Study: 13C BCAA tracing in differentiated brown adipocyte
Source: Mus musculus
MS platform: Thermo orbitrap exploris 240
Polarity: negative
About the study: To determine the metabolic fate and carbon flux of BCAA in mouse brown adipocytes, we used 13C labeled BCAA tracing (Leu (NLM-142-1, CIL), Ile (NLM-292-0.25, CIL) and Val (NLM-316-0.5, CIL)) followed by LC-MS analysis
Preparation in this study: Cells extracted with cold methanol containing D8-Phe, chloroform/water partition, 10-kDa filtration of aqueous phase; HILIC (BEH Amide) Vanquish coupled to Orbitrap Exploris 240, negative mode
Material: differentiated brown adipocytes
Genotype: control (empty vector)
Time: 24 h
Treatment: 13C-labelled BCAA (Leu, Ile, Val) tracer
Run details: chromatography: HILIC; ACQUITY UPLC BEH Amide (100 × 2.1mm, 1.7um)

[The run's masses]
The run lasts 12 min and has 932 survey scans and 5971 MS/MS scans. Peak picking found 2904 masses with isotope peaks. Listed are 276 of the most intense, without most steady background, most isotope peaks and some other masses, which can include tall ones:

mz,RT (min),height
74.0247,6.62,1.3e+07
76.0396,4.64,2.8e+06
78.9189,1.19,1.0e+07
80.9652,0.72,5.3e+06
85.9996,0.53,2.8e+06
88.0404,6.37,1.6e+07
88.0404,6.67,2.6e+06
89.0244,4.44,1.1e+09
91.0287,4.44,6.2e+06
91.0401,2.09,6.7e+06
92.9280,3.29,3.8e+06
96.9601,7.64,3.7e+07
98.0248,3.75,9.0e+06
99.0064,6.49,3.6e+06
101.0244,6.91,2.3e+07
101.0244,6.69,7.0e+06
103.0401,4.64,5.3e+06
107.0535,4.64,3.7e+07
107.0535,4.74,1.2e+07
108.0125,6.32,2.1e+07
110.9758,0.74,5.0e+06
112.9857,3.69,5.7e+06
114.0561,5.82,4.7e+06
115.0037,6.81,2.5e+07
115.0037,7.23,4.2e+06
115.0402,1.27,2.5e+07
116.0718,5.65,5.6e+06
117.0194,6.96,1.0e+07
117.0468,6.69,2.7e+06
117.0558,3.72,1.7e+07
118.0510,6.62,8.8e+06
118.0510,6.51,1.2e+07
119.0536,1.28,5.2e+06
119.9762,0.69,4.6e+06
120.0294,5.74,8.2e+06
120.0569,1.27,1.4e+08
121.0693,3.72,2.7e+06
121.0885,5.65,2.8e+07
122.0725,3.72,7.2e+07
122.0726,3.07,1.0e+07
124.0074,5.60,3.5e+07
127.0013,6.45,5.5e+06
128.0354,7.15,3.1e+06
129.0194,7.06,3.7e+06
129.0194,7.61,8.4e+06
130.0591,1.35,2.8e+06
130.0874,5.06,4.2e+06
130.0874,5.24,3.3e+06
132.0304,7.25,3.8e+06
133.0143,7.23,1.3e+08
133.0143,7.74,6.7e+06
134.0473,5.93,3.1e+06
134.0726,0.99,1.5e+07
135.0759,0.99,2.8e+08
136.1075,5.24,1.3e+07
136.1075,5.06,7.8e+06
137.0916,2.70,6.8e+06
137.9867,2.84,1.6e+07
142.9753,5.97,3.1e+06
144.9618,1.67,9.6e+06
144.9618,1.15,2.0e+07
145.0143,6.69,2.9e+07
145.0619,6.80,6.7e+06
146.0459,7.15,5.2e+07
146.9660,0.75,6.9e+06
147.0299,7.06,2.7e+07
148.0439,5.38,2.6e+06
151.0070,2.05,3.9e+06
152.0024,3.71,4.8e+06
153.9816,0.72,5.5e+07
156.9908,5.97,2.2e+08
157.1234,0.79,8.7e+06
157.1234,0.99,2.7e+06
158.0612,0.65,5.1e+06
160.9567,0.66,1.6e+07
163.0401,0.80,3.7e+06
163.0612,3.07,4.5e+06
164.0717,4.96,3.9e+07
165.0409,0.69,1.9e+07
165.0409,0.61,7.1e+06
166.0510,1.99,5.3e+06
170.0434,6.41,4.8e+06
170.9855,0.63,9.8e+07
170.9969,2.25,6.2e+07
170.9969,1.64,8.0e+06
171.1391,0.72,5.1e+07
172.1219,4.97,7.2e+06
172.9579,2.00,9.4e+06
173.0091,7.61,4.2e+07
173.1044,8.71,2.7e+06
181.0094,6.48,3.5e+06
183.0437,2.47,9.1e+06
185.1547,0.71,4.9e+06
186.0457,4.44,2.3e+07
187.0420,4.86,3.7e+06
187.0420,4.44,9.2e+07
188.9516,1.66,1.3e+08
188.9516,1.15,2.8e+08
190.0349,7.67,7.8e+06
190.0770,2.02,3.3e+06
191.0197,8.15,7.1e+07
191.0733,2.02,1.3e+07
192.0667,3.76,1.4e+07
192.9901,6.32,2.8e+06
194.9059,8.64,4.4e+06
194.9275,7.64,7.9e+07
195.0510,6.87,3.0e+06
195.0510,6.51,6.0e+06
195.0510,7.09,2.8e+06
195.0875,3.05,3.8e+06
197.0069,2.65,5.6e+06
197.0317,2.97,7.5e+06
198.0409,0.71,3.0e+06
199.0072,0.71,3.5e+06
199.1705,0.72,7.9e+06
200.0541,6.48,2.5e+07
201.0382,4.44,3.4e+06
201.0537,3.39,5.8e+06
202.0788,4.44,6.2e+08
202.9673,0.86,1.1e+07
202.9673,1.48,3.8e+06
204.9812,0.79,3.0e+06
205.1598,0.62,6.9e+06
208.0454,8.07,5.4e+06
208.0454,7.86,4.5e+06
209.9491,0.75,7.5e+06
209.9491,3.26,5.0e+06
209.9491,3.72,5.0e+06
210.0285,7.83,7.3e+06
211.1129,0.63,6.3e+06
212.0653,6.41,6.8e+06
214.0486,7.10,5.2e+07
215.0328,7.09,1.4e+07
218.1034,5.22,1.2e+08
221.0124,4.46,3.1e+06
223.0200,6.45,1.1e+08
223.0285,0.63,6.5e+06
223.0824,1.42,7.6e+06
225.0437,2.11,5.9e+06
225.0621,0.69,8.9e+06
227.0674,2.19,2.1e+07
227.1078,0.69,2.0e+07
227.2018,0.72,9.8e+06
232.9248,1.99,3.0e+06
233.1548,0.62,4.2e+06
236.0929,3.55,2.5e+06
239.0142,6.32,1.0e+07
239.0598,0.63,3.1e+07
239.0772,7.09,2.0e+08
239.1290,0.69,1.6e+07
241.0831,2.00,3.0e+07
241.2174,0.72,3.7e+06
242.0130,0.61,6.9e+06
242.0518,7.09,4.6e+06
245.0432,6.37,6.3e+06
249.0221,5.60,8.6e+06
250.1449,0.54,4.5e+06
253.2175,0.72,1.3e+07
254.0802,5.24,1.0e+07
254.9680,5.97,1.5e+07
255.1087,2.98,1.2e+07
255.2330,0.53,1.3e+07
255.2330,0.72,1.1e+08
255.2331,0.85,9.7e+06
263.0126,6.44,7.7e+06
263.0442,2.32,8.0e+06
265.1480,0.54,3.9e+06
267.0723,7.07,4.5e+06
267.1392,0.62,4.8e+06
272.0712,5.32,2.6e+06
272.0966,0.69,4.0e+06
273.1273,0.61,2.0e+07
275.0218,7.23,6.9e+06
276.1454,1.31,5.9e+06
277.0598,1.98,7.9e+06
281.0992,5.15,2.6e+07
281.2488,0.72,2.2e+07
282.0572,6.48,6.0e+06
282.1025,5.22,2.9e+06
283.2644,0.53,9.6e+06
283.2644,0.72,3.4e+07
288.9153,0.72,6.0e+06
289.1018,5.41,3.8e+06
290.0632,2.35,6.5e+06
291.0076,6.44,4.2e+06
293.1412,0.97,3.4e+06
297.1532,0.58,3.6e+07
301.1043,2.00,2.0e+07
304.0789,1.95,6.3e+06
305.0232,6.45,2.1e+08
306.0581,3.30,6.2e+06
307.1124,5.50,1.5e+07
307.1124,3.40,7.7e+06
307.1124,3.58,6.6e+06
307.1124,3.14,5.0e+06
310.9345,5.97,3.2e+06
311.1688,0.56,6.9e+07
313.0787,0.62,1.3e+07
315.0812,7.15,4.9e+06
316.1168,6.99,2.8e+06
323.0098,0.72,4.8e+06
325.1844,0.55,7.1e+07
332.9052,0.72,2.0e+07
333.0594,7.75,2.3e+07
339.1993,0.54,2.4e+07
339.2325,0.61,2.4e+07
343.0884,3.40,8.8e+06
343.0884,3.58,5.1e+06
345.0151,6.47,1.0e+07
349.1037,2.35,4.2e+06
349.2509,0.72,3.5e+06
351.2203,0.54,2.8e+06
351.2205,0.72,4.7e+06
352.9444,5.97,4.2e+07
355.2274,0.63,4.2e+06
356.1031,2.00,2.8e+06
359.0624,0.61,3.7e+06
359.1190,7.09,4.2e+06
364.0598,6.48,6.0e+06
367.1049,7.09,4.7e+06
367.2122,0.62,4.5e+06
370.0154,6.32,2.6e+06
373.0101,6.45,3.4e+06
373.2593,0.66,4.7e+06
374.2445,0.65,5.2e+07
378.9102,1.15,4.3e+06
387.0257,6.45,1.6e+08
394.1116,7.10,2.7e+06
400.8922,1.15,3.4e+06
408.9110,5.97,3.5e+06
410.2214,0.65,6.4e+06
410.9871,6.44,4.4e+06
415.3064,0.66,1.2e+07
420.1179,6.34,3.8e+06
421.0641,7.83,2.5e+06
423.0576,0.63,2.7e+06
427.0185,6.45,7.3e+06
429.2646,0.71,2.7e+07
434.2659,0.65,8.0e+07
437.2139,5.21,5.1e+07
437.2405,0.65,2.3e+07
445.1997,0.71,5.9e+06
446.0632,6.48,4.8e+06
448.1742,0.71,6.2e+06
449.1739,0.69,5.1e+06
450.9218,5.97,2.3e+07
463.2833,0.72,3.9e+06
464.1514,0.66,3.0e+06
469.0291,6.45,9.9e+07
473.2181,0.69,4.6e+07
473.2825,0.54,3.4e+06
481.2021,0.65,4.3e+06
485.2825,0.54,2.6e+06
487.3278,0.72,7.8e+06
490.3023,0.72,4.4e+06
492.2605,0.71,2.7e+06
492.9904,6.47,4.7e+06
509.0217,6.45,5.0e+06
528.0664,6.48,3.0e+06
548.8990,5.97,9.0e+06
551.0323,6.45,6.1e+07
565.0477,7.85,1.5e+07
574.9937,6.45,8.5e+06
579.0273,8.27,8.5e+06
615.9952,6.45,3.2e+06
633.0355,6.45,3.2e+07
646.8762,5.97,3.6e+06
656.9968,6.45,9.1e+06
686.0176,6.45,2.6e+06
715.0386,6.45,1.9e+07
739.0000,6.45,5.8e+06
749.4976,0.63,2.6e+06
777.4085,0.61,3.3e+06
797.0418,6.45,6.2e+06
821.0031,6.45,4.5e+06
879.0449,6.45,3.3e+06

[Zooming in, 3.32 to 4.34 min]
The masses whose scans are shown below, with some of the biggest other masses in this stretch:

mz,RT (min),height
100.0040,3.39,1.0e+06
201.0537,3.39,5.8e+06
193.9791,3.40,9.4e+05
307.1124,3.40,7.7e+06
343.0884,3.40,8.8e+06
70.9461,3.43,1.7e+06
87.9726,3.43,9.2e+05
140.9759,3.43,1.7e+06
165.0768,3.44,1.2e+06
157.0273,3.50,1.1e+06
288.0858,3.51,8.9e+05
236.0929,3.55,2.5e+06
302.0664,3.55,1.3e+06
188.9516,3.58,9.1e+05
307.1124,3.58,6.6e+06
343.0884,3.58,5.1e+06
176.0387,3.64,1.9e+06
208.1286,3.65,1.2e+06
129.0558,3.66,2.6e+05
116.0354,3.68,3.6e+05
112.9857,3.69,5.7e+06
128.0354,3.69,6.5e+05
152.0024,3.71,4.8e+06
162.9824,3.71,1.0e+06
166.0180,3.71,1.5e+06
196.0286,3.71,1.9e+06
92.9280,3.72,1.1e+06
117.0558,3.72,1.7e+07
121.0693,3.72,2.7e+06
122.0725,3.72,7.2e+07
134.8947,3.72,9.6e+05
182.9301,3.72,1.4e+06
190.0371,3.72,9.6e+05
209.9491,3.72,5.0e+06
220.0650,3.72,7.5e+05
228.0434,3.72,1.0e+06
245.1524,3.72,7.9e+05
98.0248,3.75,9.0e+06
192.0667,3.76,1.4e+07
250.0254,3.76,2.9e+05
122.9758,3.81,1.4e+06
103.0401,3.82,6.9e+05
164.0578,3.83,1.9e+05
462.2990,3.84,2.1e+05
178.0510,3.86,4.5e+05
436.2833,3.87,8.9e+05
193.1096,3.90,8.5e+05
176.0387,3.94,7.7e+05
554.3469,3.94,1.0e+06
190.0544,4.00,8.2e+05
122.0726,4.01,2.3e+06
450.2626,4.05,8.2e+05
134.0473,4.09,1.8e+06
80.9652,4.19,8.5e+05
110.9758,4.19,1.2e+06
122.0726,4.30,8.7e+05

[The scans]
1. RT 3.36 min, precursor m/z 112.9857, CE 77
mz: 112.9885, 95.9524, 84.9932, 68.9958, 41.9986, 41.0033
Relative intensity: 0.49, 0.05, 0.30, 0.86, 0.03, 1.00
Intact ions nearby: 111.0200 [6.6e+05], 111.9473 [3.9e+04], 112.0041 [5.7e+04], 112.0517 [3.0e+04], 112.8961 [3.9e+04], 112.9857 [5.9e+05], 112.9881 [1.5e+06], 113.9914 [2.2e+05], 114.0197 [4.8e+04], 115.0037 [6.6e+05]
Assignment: Neutral losses: CO2 to 68.9958. Fragments with one fitting formula: 41.0033 C2HO-. No formula scored well. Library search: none.

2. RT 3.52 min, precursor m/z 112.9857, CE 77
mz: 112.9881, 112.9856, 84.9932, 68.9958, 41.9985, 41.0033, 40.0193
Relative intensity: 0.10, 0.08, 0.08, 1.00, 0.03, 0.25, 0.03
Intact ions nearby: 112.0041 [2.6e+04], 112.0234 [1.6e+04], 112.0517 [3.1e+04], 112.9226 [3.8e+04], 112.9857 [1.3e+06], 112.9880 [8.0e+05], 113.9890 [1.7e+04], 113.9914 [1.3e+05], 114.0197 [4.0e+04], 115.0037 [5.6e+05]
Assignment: Likely Trifluoroacetic acid, O=C(O)C(F)(F)F (C2HF3O2, [M-H]-). Likely class: Carboxylic acids and derivatives.
Chance of each structure for C2HF3O2 [M-H]-: Trifluoroacetic acid, O=C(O)C(F)(F)F 0.81; not listed 0.19
Peak assignments: 112.9856 C2F3O2- (precursor); 68.9958 CF3- (CO2 lost)

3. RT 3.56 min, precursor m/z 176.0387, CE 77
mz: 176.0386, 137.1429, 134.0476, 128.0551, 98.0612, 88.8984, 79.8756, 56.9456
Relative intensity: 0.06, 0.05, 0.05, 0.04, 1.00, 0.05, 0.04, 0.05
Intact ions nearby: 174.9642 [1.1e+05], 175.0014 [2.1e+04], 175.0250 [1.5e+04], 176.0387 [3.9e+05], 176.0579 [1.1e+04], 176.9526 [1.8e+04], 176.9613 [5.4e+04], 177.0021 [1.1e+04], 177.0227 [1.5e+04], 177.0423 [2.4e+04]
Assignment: Likely formula C6H11NO3S ([M-H]-, ion C6H10NO3S-).
Peak assignments: 176.0386 C6H10NO3S- (precursor); 98.0612 C5H8NO- (CH2O2S lost)

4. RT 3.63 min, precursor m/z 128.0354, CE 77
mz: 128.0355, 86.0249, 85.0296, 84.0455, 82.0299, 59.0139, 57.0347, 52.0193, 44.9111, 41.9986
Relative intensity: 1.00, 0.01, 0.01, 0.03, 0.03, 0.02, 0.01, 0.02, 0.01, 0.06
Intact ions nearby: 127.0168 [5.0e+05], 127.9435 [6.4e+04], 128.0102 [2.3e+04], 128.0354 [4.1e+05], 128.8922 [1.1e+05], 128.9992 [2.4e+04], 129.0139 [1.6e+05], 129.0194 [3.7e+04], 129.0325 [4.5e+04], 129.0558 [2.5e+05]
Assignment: Composition C5H6NO3-; not identified further.
Peak assignments: 128.0355 C5H6NO3- (precursor); 86.0249 C3H4NO2- (C2H2O lost); 85.0296 C4H5O2- (HNCO lost); 84.0455 C4H6NO- (CO2 lost); 82.0299 C4H4NO- (CH2O2 lost); 59.0139 C2H3O2- (C3H3NO lost); 57.0347 C3H5O- (C2HNO2 lost); 52.0193 C3H2N- (C2H4O3 lost); 41.9986 CNO- (C4H6O2 lost)

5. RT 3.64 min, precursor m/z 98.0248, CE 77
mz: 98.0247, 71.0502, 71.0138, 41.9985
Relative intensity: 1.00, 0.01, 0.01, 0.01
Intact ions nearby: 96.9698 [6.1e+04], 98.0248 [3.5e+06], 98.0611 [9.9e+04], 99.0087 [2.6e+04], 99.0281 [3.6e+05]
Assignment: Composition C4H4NO2-; not identified further.
Peak assignments: 98.0247 C4H4NO2- (precursor); 71.0138 C3H3O2- (HCN lost); 41.9985 CNO- (C3H4O lost)

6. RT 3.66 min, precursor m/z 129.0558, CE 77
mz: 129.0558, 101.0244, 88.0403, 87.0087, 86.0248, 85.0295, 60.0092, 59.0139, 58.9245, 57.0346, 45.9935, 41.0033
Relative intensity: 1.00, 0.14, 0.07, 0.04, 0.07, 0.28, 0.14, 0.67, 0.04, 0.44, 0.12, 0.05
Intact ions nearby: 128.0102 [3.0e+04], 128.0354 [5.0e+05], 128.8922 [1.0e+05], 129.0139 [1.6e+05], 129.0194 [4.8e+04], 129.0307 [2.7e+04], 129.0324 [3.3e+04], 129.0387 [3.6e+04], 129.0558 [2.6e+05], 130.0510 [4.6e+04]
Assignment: Likely formula C6H10O3 ([M-H]-, ion C6H9O3-).
Chance of each structure for C6H10O3 [M-H]-: 4-Acetylbutyric acid, CC(=O)CCCC(=O)O 0.42; 6-hydroxyhexane-2,4-dione, CC(=O)CC(=O)CCO 0.06; 3-Oxobutyl acetate, CC(=O)CCOC(C)=O 0.04; not listed 0.48
Peak assignments: 129.0558 C6H9O3- (precursor); 101.0244 C4H5O3- (C2H4 lost); 87.0087 C3H3O3- (C3H6 lost); 85.0295 C4H5O2- (C2H4O lost); 59.0139 C2H3O2- (C4H6O lost); 57.0346 C3H5O- (C3H4O2 lost); 41.0033 C2HO- (C4H8O2 lost)

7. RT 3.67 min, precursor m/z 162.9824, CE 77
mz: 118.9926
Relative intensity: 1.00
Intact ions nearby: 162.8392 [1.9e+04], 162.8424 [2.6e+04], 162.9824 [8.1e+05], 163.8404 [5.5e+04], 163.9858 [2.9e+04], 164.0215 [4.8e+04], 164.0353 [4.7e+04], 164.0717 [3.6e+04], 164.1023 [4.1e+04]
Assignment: Best structure, with high confidence: PFPrA, O=C(O)C(F)(F)C(F)(F)F (C3HF5O2, [M-H]-). Likely class: Alkyl halides.
Chance of each structure for C3HF5O2 [M-H]-: PFPrA, O=C(O)C(F)(F)C(F)(F)F 0.93; not listed 0.07
Peak assignments: 118.9926 C2F5- (CO2 lost)

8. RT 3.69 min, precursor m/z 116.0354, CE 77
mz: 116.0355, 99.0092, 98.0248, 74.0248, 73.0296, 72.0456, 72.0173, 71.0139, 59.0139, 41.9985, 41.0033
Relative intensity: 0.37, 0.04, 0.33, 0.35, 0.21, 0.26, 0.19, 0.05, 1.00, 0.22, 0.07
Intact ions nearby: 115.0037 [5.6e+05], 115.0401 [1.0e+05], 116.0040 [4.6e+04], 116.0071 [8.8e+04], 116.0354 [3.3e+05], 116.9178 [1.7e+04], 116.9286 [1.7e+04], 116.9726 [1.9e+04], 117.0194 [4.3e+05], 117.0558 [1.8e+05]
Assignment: Composition C4H6NO3-; not identified further.
Peak assignments: 116.0355 C4H6NO3- (precursor); 99.0092 C4H3O3- (NH3 lost); 98.0248 C4H4NO2- (H2O lost); 74.0248 C2H4NO2- (C2H2O lost); 73.0296 C3H5O2- (HNCO lost); 72.0456 C3H6NO- (CO2 lost); 71.0139 C3H3O2- (CH3NO lost); 59.0139 C2H3O2- (C2H3NO lost); 41.9985 CNO- (C3H6O2 lost); 41.0033 C2HO- (C2H5NO2 lost)

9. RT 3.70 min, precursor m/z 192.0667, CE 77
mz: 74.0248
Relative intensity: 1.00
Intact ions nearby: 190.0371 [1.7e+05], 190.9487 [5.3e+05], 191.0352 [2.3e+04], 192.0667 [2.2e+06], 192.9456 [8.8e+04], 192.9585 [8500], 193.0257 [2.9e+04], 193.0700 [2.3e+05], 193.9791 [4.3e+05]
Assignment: Likely Phenylacetylglycine, O=C(O)CNC(=O)Cc1ccccc1 (C10H11NO3, [M-H]-). This scan alone may not settle the call.
Chance of each structure for C10H11NO3 [M-H]-: Phenylacetylglycine, O=C(O)CNC(=O)Cc1ccccc1 0.87; not listed 0.13
Peak assignments: 74.0248 C2H4NO2- glycinate

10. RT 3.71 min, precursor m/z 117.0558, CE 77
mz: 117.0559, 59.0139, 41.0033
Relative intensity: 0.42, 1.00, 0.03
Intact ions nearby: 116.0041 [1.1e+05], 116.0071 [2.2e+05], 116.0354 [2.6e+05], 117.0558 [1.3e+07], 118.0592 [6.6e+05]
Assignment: Composition C5H9O3-; not identified further.
Peak assignments: 117.0559 C5H9O3- (precursor); 59.0139 C2H3O2- (C3H6O lost)

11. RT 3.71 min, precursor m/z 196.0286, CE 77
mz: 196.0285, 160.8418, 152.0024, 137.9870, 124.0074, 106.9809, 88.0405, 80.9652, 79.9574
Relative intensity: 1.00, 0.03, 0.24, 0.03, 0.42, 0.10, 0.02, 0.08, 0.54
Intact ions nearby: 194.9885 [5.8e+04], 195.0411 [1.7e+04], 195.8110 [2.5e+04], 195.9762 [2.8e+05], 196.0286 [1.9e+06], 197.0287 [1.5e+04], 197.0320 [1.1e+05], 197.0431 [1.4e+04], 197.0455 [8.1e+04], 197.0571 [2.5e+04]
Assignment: Likely formula C5H11NO5S ([M-H]-, ion C5H10NO5S-). Likely class: Organic sulfonic acids and derivatives.
Chance of each structure for C5H11NO5S [M-H]-: 2-(2-hydroxypropanoylamino)ethanesulfonic acid, CC(O)C(=O)NCCS(=O)(=O)O (in silico) 0.23; not listed 0.77
Peak assignments: 196.0285 C5H10NO5S- (precursor); 152.0024 C3H6NO4S- (C2H4O lost); 137.9870 C2H4NO4S- (C3H6O lost); 124.0074 C2H6NO3S- (C3H4O2 lost); 106.9809 C2H3O3S- (C3H7NO2 lost); 80.9652 HO3S-

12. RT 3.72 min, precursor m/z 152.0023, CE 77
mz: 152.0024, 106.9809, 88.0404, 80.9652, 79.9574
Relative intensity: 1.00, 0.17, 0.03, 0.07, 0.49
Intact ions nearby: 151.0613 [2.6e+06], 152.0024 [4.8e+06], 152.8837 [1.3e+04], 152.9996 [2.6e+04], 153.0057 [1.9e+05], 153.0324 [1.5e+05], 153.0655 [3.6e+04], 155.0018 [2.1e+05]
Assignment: Composition C3H6NO4S-; not identified further. Likely class: Organic sulfonic acids and derivatives.
Peak assignments: 152.0024 C3H6NO4S- (precursor); 106.9809 C2H3O3S- (CH3NO lost); 88.0404 C3H6NO2- (O2S lost); 80.9652 HO3S- (C3H5NO lost)

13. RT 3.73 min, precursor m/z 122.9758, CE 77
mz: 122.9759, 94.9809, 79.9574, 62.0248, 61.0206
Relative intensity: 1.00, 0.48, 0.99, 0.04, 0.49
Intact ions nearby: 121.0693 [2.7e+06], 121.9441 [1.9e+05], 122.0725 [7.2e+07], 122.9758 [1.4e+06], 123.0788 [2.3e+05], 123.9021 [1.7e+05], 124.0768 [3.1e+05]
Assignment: Likely formula C2H4O4S ([M-H]-, ion C2H3O4S-). Likely class: Organic sulfonic acids and derivatives.
Chance of each structure for C2H4O4S [M-H]-: Sulfoacetaldehyde, O=CCS(=O)(=O)O 0.48; oxirane-2-sulfonic acid, O=S(=O)(O)C1CO1 0.04; not listed 0.48
Peak assignments: 122.9759 C2H3O4S- (precursor); 94.9809 CH3O3S- (CO lost)

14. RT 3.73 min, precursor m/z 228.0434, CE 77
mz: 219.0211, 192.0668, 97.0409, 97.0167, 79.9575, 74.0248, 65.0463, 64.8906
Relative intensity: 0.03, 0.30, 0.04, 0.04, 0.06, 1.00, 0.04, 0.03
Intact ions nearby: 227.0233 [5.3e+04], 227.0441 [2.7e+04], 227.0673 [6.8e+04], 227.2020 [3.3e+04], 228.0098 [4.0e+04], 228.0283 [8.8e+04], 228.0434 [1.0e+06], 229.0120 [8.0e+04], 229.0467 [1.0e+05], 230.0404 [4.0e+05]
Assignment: Best structure, with high confidence: Phenylacetylglycine, O=C(O)CNC(=O)Cc1ccccc1 (C10H11NO3, [M+Cl]-). Likely class: Carboxylic acids and derivatives.
Chance of each structure for C10H11NO3 [M+Cl]-: Phenylacetylglycine, O=C(O)CNC(=O)Cc1ccccc1 0.94; not listed 0.06
Peak assignments: 192.0668 C10H10NO3- (HCl lost); 74.0248 C2H4NO2- glycinate

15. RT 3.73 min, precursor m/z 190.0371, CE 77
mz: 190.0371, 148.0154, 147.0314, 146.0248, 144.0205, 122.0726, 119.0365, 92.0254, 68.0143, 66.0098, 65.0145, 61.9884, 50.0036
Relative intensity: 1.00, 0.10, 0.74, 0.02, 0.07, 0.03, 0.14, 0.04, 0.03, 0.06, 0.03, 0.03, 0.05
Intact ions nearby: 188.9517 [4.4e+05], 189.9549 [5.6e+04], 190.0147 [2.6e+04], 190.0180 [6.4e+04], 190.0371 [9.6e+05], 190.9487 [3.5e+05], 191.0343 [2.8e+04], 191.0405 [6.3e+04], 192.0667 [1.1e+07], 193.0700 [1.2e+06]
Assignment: Likely formula C7H5N5O2 ([M-H]-, ion C7H4N5O2-). Likely class: Pteridines and derivatives.
Chance of each structure for C7H5N5O2 [M-H]-: 2-amino-4-oxo-1H-pteridine-6-carbaldehyde, Nc1nc(=O)c2nc(C=O)cnc2[nH]1 0.35; 7-amino-8H-pyrazino[2,3-e][1,3]diazepine-5,9-dione, Nc1nc(=O)c2nccnc2c(=O)[nH]1 0.09; ADG, NC(=O)C1=C2C(=O)N=C(N)N=C2N=C1 0.04; 2-amino-7-methylpteridine-4,6-dione, CC1=NC2=NC(N)=NC(=O)C2=NC1=O 0.04; not listed 0.48
Peak assignments: 190.0371 C7H4N5O2- (precursor); 119.0365 C5H3N4- (C2HNO2 lost); 92.0254 C4H2N3- (C3H2N2O2 lost); 68.0143 C3H2NO-; 65.0145 C3HN2-; 50.0036 C3N-

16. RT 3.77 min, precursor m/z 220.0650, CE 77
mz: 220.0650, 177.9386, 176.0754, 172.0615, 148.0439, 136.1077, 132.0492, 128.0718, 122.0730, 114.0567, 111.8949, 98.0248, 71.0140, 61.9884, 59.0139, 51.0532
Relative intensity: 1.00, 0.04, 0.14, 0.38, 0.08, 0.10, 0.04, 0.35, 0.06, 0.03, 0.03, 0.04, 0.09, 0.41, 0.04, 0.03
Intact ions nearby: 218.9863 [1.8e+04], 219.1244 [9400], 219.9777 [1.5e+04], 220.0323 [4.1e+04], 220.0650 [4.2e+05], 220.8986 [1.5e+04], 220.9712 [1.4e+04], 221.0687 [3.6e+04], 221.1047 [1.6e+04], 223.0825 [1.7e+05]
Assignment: Composition C8H14NO4S-; not identified further. Likely class: Carboxylic acids and derivatives.
Peak assignments: 220.0650 C8H14NO4S- (precursor); 176.0754 C7H14NO2S- (CO2 lost); 172.0615 C7H10NO4- (CH4S lost); 148.0439 C5H10NO2S- (C3H4O2 lost); 132.0492 C5H10NOS- (C3H4O3 lost); 128.0718 C6H10NO2- (C2H4O2S lost); 122.0730 C8H10O-•; 114.0567 C5H8NO2-; 98.0248 C4H4NO2-; 71.0140 C3H3O2-; 59.0139 C2H3O2-

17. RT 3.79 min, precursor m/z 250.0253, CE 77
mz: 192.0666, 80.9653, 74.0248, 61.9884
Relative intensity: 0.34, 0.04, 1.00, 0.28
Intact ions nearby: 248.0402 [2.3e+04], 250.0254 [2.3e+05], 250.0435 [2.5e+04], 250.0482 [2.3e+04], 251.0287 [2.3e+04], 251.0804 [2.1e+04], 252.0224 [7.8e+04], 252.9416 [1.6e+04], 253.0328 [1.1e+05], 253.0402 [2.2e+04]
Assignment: Composition C10H10ClNNaO3-; not identified further. This ion alone may not settle the call.
Peak assignments: 192.0666 C10H10NO3- (ClNa lost); 74.0248 C2H4NO2-

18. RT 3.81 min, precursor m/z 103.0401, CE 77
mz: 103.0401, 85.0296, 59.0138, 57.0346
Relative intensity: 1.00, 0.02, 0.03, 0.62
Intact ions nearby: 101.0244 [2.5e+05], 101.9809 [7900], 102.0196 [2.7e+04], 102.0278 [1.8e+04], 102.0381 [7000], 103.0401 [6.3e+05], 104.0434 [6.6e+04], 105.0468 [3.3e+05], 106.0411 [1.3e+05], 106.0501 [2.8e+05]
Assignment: Composition C4H7O3-; not identified further.
Peak assignments: 103.0401 C4H7O3- (precursor); 59.0138 C2H3O2- (C2H4O lost); 57.0346 C3H5O- (CH2O2 lost)

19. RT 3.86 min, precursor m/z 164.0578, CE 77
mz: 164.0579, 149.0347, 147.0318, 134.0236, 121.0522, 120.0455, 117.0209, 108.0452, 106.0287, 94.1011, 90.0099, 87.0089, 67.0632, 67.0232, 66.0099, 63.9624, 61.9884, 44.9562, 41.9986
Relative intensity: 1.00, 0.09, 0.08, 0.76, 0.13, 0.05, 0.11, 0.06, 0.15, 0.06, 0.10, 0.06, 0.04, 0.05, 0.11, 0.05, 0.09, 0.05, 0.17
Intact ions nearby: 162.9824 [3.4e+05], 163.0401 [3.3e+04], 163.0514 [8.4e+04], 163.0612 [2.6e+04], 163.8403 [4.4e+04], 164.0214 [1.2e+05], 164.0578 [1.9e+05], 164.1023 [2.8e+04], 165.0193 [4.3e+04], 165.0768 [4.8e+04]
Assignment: Composition C6H6N5O-; not identified further.
Peak assignments: 164.0579 C6H6N5O- (precursor); 149.0347 C5H3N5O-•; 121.0522 C5H5N4- (HNCO lost); 106.0287 C4H2N4-•; 90.0099 C4N3- (C2H6N2O lost); 41.9986 CNO-

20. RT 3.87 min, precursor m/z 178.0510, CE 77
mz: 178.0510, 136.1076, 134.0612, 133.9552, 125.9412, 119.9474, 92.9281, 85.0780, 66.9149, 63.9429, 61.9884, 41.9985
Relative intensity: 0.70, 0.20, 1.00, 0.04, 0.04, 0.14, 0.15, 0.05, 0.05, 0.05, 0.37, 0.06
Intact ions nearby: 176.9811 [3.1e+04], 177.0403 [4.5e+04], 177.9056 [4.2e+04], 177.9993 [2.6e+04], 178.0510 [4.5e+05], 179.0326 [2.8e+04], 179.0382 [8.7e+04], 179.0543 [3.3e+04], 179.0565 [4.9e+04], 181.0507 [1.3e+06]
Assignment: Composition C9H8NO3-; not identified further.
Peak assignments: 178.0510 C9H8NO3- (precursor); 134.0612 C8H8NO- (CO2 lost); 41.9985 CNO-

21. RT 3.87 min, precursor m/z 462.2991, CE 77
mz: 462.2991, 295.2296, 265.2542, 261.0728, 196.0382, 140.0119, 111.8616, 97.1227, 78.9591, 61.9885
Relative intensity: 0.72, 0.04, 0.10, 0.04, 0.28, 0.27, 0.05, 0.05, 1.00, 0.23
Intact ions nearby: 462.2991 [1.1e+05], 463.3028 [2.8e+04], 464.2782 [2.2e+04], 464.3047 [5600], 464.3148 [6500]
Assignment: Composition C23H45NO6P-; not identified further. Likely class: Glycerophospholipids.
Peak assignments: 462.2991 C23H45NO6P- (precursor); 265.2542 C18H33O-; 196.0382 C5H11NO5P-; 140.0119 C2H7NO4P-; 78.9591 O3P-

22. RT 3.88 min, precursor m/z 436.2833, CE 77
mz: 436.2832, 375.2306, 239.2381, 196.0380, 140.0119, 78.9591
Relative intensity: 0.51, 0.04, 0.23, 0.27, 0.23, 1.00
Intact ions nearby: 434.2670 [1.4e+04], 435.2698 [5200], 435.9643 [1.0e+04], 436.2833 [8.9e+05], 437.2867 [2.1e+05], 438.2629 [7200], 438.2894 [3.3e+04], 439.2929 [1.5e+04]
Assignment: Composition C21H43NO6P-; not identified further. Likely class: Glycerophospholipids.
Peak assignments: 436.2832 C21H43NO6P- (precursor); 375.2306 C19H36O5P- (C2H7NO lost); 239.2381 C16H31O-; 196.0380 C5H11NO5P-; 140.0119 C2H7NO4P-; 78.9591 O3P-

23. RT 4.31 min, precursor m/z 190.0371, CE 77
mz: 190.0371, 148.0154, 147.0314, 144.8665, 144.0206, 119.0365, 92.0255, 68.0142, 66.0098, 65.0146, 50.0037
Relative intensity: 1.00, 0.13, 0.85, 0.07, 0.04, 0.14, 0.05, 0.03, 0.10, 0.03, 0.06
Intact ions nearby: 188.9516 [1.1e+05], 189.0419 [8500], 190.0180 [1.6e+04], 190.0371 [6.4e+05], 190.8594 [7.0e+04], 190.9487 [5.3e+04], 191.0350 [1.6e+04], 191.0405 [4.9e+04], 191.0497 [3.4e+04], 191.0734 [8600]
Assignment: Composition C7H4N5O2-; not identified further. Likely class: Pteridines and derivatives.
Peak assignments: 190.0371 C7H4N5O2- (precursor); 119.0365 C5H3N4- (C2HNO2 lost); 92.0255 C4H2N3- (C3H2N2O2 lost); 50.0037 C3N-

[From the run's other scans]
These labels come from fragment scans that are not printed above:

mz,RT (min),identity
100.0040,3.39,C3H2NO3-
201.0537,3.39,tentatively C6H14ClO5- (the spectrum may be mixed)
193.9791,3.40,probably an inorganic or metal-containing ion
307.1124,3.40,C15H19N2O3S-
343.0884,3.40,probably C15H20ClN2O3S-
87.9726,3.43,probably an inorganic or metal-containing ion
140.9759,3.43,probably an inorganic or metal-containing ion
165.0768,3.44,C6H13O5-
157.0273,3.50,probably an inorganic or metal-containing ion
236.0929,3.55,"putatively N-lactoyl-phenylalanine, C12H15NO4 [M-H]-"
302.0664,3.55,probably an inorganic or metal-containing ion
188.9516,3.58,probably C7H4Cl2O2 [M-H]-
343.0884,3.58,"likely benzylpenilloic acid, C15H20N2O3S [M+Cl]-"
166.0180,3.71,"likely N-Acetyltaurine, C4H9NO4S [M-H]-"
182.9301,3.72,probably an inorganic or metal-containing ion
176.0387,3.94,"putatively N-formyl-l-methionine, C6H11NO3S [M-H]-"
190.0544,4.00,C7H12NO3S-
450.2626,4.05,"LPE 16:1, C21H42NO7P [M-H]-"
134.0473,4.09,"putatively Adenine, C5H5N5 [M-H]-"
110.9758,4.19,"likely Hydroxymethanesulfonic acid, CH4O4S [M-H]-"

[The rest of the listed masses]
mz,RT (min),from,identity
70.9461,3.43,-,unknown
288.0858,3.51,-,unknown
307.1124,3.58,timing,probably [M-H]- of the molecule that gives 343.0884 (likely benzylpenilloic acid)
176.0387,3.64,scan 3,probably C6H11NO3S [M-H]-
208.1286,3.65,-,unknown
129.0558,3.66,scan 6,probably C6H10O3 [M-H]-
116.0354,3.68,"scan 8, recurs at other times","C4H6NO3- (perhaps background, or a peak's tail)"
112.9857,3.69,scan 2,"likely Trifluoroacetic acid, C2HF3O2 [M-H]-, usually a lab contaminant"
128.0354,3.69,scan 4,C5H6NO3-
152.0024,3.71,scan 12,C3H6NO4S-
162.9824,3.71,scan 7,"PFPrA, C3HF5O2 [M-H]-"
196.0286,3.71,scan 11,probably C5H11NO5S [M-H]-
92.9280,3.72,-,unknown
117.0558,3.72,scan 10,C5H9O3-
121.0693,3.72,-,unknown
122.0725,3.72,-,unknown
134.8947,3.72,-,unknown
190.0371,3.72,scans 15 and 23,probably C7H5N5O2 [M-H]-
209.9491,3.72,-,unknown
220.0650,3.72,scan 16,C8H14NO4S-
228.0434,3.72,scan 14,"Phenylacetylglycine, C10H11NO3 [M+Cl]-"
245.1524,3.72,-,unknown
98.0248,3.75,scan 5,C4H4NO2-
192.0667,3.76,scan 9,"likely Phenylacetylglycine, C10H11NO3 [M-H]-"
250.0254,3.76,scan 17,probably C10H10ClNNaO3-
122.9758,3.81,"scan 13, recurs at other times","probably C2H4O4S [M-H]- (perhaps background, or a peak's tail)"
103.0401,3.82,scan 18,C4H7O3-
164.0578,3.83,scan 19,C6H6N5O-
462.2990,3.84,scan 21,C23H45NO6P-
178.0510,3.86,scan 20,C9H8NO3-
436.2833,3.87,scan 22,C21H43NO6P-
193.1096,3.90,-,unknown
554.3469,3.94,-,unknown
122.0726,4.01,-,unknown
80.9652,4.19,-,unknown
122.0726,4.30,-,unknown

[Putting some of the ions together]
- At 3.58 min, 2 masses probably come from one molecule, likely benzylpenilloic acid (C15H20N2O3S): 343.0884 [M+Cl]- and 307.1124 [M-H]-.